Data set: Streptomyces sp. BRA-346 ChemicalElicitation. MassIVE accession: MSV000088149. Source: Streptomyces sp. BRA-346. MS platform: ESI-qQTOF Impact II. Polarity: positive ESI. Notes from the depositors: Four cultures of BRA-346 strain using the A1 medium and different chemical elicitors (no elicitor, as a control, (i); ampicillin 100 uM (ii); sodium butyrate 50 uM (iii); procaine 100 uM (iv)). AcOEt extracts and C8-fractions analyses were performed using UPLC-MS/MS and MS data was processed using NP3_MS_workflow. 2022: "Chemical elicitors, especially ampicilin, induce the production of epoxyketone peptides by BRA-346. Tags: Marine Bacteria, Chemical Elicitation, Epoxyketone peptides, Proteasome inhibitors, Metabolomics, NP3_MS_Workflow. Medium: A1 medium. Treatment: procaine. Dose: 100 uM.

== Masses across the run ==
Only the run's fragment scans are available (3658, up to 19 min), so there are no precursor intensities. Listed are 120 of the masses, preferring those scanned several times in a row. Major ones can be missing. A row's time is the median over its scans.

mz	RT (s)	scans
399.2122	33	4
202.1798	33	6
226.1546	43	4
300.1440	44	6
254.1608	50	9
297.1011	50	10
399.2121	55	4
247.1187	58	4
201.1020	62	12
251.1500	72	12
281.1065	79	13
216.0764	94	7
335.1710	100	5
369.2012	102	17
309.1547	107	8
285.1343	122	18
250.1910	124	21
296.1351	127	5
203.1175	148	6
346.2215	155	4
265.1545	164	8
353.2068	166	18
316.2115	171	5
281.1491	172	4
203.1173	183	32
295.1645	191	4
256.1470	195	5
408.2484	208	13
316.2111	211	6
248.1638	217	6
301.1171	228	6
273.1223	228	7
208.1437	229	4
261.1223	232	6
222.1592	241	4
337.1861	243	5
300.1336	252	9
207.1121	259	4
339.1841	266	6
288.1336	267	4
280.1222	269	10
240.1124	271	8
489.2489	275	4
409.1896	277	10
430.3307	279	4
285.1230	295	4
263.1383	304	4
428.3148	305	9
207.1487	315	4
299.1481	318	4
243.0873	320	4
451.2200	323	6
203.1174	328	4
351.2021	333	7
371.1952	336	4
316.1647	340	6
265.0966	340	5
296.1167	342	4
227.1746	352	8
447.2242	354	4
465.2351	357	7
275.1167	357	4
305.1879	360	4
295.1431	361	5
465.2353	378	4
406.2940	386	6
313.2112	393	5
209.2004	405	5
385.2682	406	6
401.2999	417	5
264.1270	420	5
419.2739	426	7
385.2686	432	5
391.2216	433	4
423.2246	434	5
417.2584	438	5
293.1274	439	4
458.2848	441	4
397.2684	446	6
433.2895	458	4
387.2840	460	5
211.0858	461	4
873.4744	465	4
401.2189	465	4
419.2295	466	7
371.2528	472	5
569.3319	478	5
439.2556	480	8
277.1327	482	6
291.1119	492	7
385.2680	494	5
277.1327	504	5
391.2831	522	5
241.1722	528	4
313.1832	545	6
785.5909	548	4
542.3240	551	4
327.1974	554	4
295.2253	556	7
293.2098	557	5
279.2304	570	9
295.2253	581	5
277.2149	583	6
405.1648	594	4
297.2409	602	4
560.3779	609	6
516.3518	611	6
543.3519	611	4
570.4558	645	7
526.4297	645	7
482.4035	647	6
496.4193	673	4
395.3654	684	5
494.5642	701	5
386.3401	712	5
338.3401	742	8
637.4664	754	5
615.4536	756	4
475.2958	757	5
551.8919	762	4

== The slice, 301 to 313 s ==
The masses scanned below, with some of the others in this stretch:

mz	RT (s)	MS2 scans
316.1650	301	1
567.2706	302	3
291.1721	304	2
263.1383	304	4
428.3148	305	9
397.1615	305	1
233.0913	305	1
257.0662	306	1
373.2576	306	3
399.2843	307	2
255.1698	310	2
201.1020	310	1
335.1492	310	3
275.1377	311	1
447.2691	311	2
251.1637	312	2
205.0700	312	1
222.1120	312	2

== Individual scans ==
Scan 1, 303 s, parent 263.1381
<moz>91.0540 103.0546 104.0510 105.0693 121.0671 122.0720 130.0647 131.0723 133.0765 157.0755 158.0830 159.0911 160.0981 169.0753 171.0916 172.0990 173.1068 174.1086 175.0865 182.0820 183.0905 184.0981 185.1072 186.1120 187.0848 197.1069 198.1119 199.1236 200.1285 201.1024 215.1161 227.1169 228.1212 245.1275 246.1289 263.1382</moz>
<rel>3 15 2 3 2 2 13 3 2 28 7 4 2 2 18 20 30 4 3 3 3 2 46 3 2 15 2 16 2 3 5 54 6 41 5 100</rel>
Composition C14H19N2O3+; not identified further. (p = 1.00).
Fragment ions: m/z 91.0540 C7H7+ loss of C7H12N2O3 | m/z 103.0546 C8H7+ loss of C6H12N2O3 | m/z 105.0693 C8H9+ loss of C6H10N2O3 | m/z 130.0647 C9H8N+ loss of C5H11NO3 | m/z 157.0755 C10H9N2+ loss of C4H10O3 | m/z 158.0830 C10H10N2+• | m/z 159.0911 C10H11N2+ loss of C4H8O3 | m/z 169.0753 C11H9N2+ | m/z 171.0916 C11H11N2+ loss of C3H8O3 | m/z 172.0990 C11H12N2+• | m/z 173.1068 C11H13N2+ loss of C3H6O3 | m/z 175.0865 C10H11N2O+ loss of C4H8O2 | m/z 183.0905 C12H11N2+ | m/z 185.1072 C12H13N2+ loss of C2H6O3 | m/z 197.1069 C13H13N2+ | m/z 199.1236 C13H15N2+ loss of CH2O2 + H2O | m/z 201.1024 C12H13N2O+ loss of C2H6O2 | m/z 215.1161 C13H15N2O+ loss of CH4O2 | m/z 227.1169 C14H15N2O+ loss of 2 H2O | m/z 245.1275 C14H17N2O2+ loss of H2O | m/z 263.1382 C14H19N2O3+ precursor

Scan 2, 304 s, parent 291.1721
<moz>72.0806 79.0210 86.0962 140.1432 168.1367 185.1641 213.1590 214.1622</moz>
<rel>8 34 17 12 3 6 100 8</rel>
Formula candidates: C13H27N2O3S+ 0.66. The first would be C13H26N2O3S as [M+H]+. Assuming C13H27N2O3S+: assigned product ions: 213.1590 C11H21N2O2+, 185.1641 C10H21N2O+, 140.1432 C9H18N+, 86.0962 C5H12N+, 79.0210 C2H7OS+, 72.0806 C4H10N+. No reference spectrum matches.

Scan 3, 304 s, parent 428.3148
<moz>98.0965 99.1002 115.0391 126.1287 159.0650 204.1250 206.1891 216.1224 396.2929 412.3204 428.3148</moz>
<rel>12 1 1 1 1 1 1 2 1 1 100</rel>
Ion formula probably C27H42NO3+. (p = 0.69).
Ranked candidates for C27H41NO3 [M+H]+: Peimisine, CC1=C2CC3C(CC(=O)C4CC(O)CCC43C)C2CCC12OC1CC(C)CNC1C2C, p=13% | CC1CCC2C(C)C3CCC4(O)C(CC5C4CC(=O)C4CC(=O)CCC45C)C3CN2C1, p=9% | CC12CCC(=O)C=C1CCC1C2CCC2(C)C(OC(=O)CCN3CCCCC3)CCC12, p=5% | not listed, p=73%
Fragment ions: m/z 98.0965 C6H12N+ | m/z 115.0391 C5H7O3+ | m/z 206.1891 C14H24N+ | m/z 428.3148 C27H42NO3+ precursor

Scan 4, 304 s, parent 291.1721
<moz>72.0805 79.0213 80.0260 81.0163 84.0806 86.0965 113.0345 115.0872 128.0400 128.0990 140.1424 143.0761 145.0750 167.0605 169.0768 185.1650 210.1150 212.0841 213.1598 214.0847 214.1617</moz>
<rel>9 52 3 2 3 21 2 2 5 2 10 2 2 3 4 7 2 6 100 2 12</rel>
Fragments with one fitting formula: 140.1424 C9H18N+, 86.0965 C5H12N+, 72.0805 C4H10N+. Commonly read as 86.0965 (leucine or isoleucine immonium), though other structures fit. Formula candidates: C13H27N2O3S+ 0.36. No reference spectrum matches.

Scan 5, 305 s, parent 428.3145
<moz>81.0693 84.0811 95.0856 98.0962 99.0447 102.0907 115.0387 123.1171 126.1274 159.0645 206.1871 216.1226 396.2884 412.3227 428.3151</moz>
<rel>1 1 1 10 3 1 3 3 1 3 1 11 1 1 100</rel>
Ion formula probably C27H42NO3+. A better scan would help confirm this. (p = 0.67).
Ranked candidates for C27H41NO3 [M+H]+: CC1CCC2C(C)C3CCC4(O)C(CC5C4CC(=O)C4CC(=O)CCC45C)C3CN2C1, p=14% | CC12CCC(=O)C=C1CCC1C2CCC2(C)C(OC(=O)CCN3CCCCC3)CCC12, p=3% | CC1CCC2C(C)C3C(CC4C5CC=C6CC(O)CC(=O)C6(C)C5CC(O)C43C)N2C1, p=3% | not listed, p=80%
Fragment ions: m/z 81.0693 C6H9+ | m/z 84.0811 C5H10N+ | m/z 95.0856 C7H11+ | m/z 98.0962 C6H12N+ | m/z 99.0447 C5H7O2+ | m/z 102.0907 C5H12NO+ | m/z 115.0387 C5H7O3+ | m/z 123.1171 C9H15+ | m/z 126.1274 C8H16N+ | m/z 396.2884 C26H38NO2+ loss of CH4O | m/z 428.3151 C27H42NO3+ precursor

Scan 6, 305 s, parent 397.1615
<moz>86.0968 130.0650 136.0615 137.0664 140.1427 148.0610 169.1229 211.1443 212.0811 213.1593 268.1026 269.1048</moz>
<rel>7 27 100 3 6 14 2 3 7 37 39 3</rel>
Likely formula C19H20N6O4 ([M+H]+, ion C19H21N6O4+). (p = 0.96).
Ranked candidates for C19H20N6O4 [M+H]+: OCC1OC(n2cnc3c(NCc4c[nH]c5ccccc45)ncnc32)C(O)C1O (in silico), p=22% | not listed, p=78%
Fragment ions: m/z 86.0968 C5H12N+ | m/z 130.0650 C9H8N+ | m/z 136.0615 C5H6N5+ | m/z 212.0811 C12H10N3O+ loss of C7H11N3O3 | m/z 268.1026 C10H14N5O4+ loss of C9H7N

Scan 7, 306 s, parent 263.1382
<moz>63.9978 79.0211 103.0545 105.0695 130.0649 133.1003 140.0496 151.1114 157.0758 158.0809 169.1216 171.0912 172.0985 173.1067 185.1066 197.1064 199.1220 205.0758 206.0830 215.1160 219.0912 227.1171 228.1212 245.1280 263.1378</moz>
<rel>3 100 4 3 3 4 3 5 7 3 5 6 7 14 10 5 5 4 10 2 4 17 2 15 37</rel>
Composition C14H19N2O3+; not identified further. A better scan would help confirm this.

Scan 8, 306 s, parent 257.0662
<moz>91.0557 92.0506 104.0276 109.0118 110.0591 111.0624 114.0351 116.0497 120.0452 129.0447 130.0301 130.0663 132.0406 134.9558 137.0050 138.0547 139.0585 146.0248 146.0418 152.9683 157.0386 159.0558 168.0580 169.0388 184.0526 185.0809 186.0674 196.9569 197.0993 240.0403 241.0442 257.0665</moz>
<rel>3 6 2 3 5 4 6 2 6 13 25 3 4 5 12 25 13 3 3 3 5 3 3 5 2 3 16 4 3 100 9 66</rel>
Likely formula C12H8N4O3 ([M+H]+, ion C12H9N4O3+). (p = 0.92).
Fragment ions: m/z 120.0452 C7H6NO+ loss of C5H3N3O2 | m/z 129.0447 C8H5N2+ loss of C4H4N2O3 | m/z 157.0386 C9H5N2O+ loss of C3H4N2O2 | m/z 257.0665 C12H9N4O3+ precursor

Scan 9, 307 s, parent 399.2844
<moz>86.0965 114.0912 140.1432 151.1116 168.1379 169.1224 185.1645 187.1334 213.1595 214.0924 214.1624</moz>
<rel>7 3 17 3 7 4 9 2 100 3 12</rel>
Formula candidates: C21H39N2O5+ 0.68. The first would be C21H38N2O5 as [M+H]+. Assuming C21H39N2O5+: peaks explained: 213.1595 C11H21N2O2+, 185.1645 C10H21N2O+, 169.1224 C10H17O2+, 168.1379 C10H18NO+, 140.1432 C9H18N+, 86.0965 C5H12N+. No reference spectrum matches.

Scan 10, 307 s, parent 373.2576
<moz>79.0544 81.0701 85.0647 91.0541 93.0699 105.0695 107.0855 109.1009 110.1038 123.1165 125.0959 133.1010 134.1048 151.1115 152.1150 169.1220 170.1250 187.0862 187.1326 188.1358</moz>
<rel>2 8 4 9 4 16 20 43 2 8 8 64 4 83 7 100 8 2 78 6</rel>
Composition C20H37O6+; not identified further. (p = 0.99).
Fragment ions: m/z 81.0701 C6H9+ | m/z 91.0541 C7H7+ | m/z 105.0695 C8H9+ | m/z 107.0855 C8H11+ | m/z 109.1009 C8H13+ | m/z 123.1165 C9H15+ | m/z 125.0959 C8H13O+ | m/z 133.1010 C10H13+ | m/z 151.1115 C10H15O+ | m/z 169.1220 C10H17O2+ | m/z 187.1326 C10H19O3+ loss of C10H18O3

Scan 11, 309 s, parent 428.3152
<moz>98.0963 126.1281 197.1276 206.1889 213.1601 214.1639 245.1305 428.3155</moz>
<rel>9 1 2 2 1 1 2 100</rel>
Likely formula C27H41NO3 ([M+H]+, ion C27H42NO3+). (p = 0.84).
Ranked candidates for C27H41NO3 [M+H]+: Peimisine, CC1=C2CC3C(CC(=O)C4CC(O)CCC43C)C2CCC12OC1CC(C)CNC1C2C, p=12% | CC1CCC2C(C)C3CCC4(O)C(CC5C4CC(=O)C4CC(=O)CCC45C)C3CN2C1, p=5% | not listed, p=83%
Fragment ions: m/z 98.0963 C6H12N+ | m/z 126.1281 C8H16N+ | m/z 206.1889 C14H24N+ | m/z 428.3155 C27H42NO3+ precursor

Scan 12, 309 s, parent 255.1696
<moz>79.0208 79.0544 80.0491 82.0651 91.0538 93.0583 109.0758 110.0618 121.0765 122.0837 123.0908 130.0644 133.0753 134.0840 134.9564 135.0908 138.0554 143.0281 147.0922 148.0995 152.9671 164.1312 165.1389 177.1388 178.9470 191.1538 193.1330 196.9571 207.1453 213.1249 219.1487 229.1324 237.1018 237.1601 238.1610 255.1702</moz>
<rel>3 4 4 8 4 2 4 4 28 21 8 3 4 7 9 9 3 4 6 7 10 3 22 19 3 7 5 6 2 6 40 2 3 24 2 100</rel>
Likely formula C13H22N2O3 ([M+H]+, ion C13H23N2O3+). (p = 0.83).
Fragment ions: m/z 79.0544 C6H7+ loss of C7H16N2O3 | m/z 80.0491 C5H6N+ loss of C8H17NO3 | m/z 82.0651 C5H8N+ loss of C8H15NO3 | m/z 91.0538 C7H7+ loss of C6H16N2O3 | m/z 109.0758 C6H9N2+ loss of C7H14O3 | m/z 121.0765 C7H9N2+ loss of C6H14O3 | m/z 122.0837 C7H10N2+• | m/z 123.0908 C7H11N2+ loss of C6H12O3 | m/z 130.0644 C9H8N+ | m/z 133.0753 C8H9N2+ | m/z 134.0840 C8H10N2+• | m/z 135.0908 C8H11N2+ loss of C5H12O3 | m/z 138.0554 C7H8NO2+ loss of C6H15NO | m/z 148.0995 C9H12N2+• | m/z 165.1389 C10H17N2+ loss of C3H6O3 | m/z 177.1388 C11H17N2+ loss of C2H6O3 | m/z 191.1538 C12H19N2+ loss of CH2O2 + H2O | m/z 193.1330 C11H17N2O+ loss of C2H6O2 | m/z 219.1487 C13H19N2O+ loss of 2 H2O | m/z 237.1601 C13H21N2O2+ loss of H2O | m/z 255.1702 C13H23N2O3+ precursor

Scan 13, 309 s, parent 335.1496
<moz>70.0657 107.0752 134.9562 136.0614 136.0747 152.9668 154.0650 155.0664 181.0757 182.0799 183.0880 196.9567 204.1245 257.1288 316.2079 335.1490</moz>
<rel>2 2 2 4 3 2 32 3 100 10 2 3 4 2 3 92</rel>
Formula candidates: C19H19N4O2+ 0.23. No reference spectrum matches.

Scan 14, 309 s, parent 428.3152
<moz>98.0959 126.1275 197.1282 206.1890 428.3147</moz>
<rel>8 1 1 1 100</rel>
Likely formula C27H41NO3 ([M+H]+, ion C27H42NO3+). (p = 0.88).
Ranked candidates for C27H41NO3 [M+H]+: Peimisine, CC1=C2CC3C(CC(=O)C4CC(O)CCC43C)C2CCC12OC1CC(C)CNC1C2C, p=12% | CC1CCC2C(C)C3CCC4(O)C(CC5C4CC(=O)C4CC(=O)CCC45C)C3CN2C1, p=5% | not listed, p=83%
Fragment ions: m/z 98.0959 C6H12N+ | m/z 126.1275 C8H16N+ | m/z 206.1890 C14H24N+ | m/z 428.3147 C27H42NO3+ precursor

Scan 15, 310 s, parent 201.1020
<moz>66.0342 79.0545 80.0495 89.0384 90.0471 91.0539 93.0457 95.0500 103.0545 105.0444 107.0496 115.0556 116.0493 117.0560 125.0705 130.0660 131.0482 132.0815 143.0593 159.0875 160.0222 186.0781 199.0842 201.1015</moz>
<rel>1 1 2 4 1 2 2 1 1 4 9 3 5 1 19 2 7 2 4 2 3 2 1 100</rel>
Likely formula C12H12N2O ([M+H]+, ion C12H13N2O+). (p = 0.74).
Fragment ions: m/z 66.0342 C4H4N+ loss of C8H9NO | m/z 79.0545 C6H7+ loss of C6H6N2O | m/z 80.0495 C5H6N+ loss of C7H7NO | m/z 89.0384 C7H5+ loss of C5H8N2O | m/z 91.0539 C7H7+ loss of C5H6N2O | m/z 95.0500 C6H7O+ loss of C6H6N2 | m/z 103.0545 C8H7+ loss of C4H6N2O | m/z 105.0444 C6H5N2+ loss of C6H8O | m/z 107.0496 C7H7O+ loss of C5H6N2 | m/z 116.0493 C8H6N+ loss of C4H7NO | m/z 125.0705 C6H9N2O+ loss of C6H4 | m/z 131.0482 C9H7O+ loss of C3H6N2 | m/z 132.0815 C9H10N+ loss of C3H3NO | m/z 143.0593 C9H7N2+ loss of C3H6O | m/z 201.1015 C12H13N2O+ precursor

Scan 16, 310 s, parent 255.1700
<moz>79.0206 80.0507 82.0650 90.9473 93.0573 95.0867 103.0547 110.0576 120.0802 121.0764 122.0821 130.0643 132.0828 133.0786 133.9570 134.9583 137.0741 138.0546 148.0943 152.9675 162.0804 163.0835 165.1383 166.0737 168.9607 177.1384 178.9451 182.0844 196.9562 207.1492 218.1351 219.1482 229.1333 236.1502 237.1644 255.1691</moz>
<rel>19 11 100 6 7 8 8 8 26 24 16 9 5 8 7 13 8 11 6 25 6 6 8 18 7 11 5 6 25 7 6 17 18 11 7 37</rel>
Ion formula probably C13H23N2O3+. (p = 0.52).
Fragment ions: m/z 82.0650 C5H8N+ loss of C8H15NO3 | m/z 103.0547 C8H7+ | m/z 120.0802 C8H10N+ loss of C5H13NO3 | m/z 121.0764 C7H9N2+ loss of C6H14O3 | m/z 130.0643 C9H8N+ | m/z 138.0546 C7H8NO2+ loss of C6H15NO | m/z 165.1383 C10H17N2+ loss of C3H6O3 | m/z 166.0737 C8H10N2O2+• | m/z 177.1384 C11H17N2+ loss of C2H6O3 | m/z 207.1492 C12H19N2O+ loss of CH4O2 | m/z 219.1482 C13H19N2O+ loss of 2 H2O | m/z 236.1502 C13H20N2O2+• | m/z 255.1691 C13H23N2O3+ precursor

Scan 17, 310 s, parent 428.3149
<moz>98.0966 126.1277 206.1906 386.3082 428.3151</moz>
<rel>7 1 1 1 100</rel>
Likely formula C27H41NO3 ([M+H]+, ion C27H42NO3+). (p = 0.88).
Ranked candidates for C27H41NO3 [M+H]+: Peimisine, CC1=C2CC3C(CC(=O)C4CC(O)CCC43C)C2CCC12OC1CC(C)CNC1C2C, p=12% | CC1CCC2C(C)C3CCC4(O)C(CC5C4CC(=O)C4CC(=O)CCC45C)C3CN2C1, p=5% | not listed, p=83%
Fragment ions: m/z 98.0966 C6H12N+ | m/z 126.1277 C8H16N+ | m/z 206.1906 C14H24N+ | m/z 428.3151 C27H42NO3+ precursor

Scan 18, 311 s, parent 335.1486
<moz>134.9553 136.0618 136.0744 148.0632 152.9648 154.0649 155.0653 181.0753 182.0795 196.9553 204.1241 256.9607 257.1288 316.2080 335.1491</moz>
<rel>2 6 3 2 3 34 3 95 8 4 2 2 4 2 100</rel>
Formula candidates: C19H19N4O2+ 0.32. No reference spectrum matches.

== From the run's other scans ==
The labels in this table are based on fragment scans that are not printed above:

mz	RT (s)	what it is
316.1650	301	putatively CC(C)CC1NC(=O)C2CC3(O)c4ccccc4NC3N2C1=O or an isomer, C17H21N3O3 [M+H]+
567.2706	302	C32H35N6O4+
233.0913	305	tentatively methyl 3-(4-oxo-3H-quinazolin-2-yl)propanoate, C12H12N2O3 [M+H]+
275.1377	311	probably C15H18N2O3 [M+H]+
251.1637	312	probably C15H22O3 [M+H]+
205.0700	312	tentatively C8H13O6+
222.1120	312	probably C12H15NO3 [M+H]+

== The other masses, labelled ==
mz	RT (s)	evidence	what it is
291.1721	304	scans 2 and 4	no label
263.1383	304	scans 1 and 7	C14H19N2O3+
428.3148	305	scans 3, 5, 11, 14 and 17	probably C27H41NO3 [M+H]+
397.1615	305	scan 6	probably C19H20N6O4 [M+H]+
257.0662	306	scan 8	probably C12H8N4O3 [M+H]+
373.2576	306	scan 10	C20H37O6+
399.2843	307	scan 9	no label
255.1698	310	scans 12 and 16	probably C13H22N2O3 [M+H]+
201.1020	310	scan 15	probably C12H12N2O [M+H]+
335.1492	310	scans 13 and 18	no label
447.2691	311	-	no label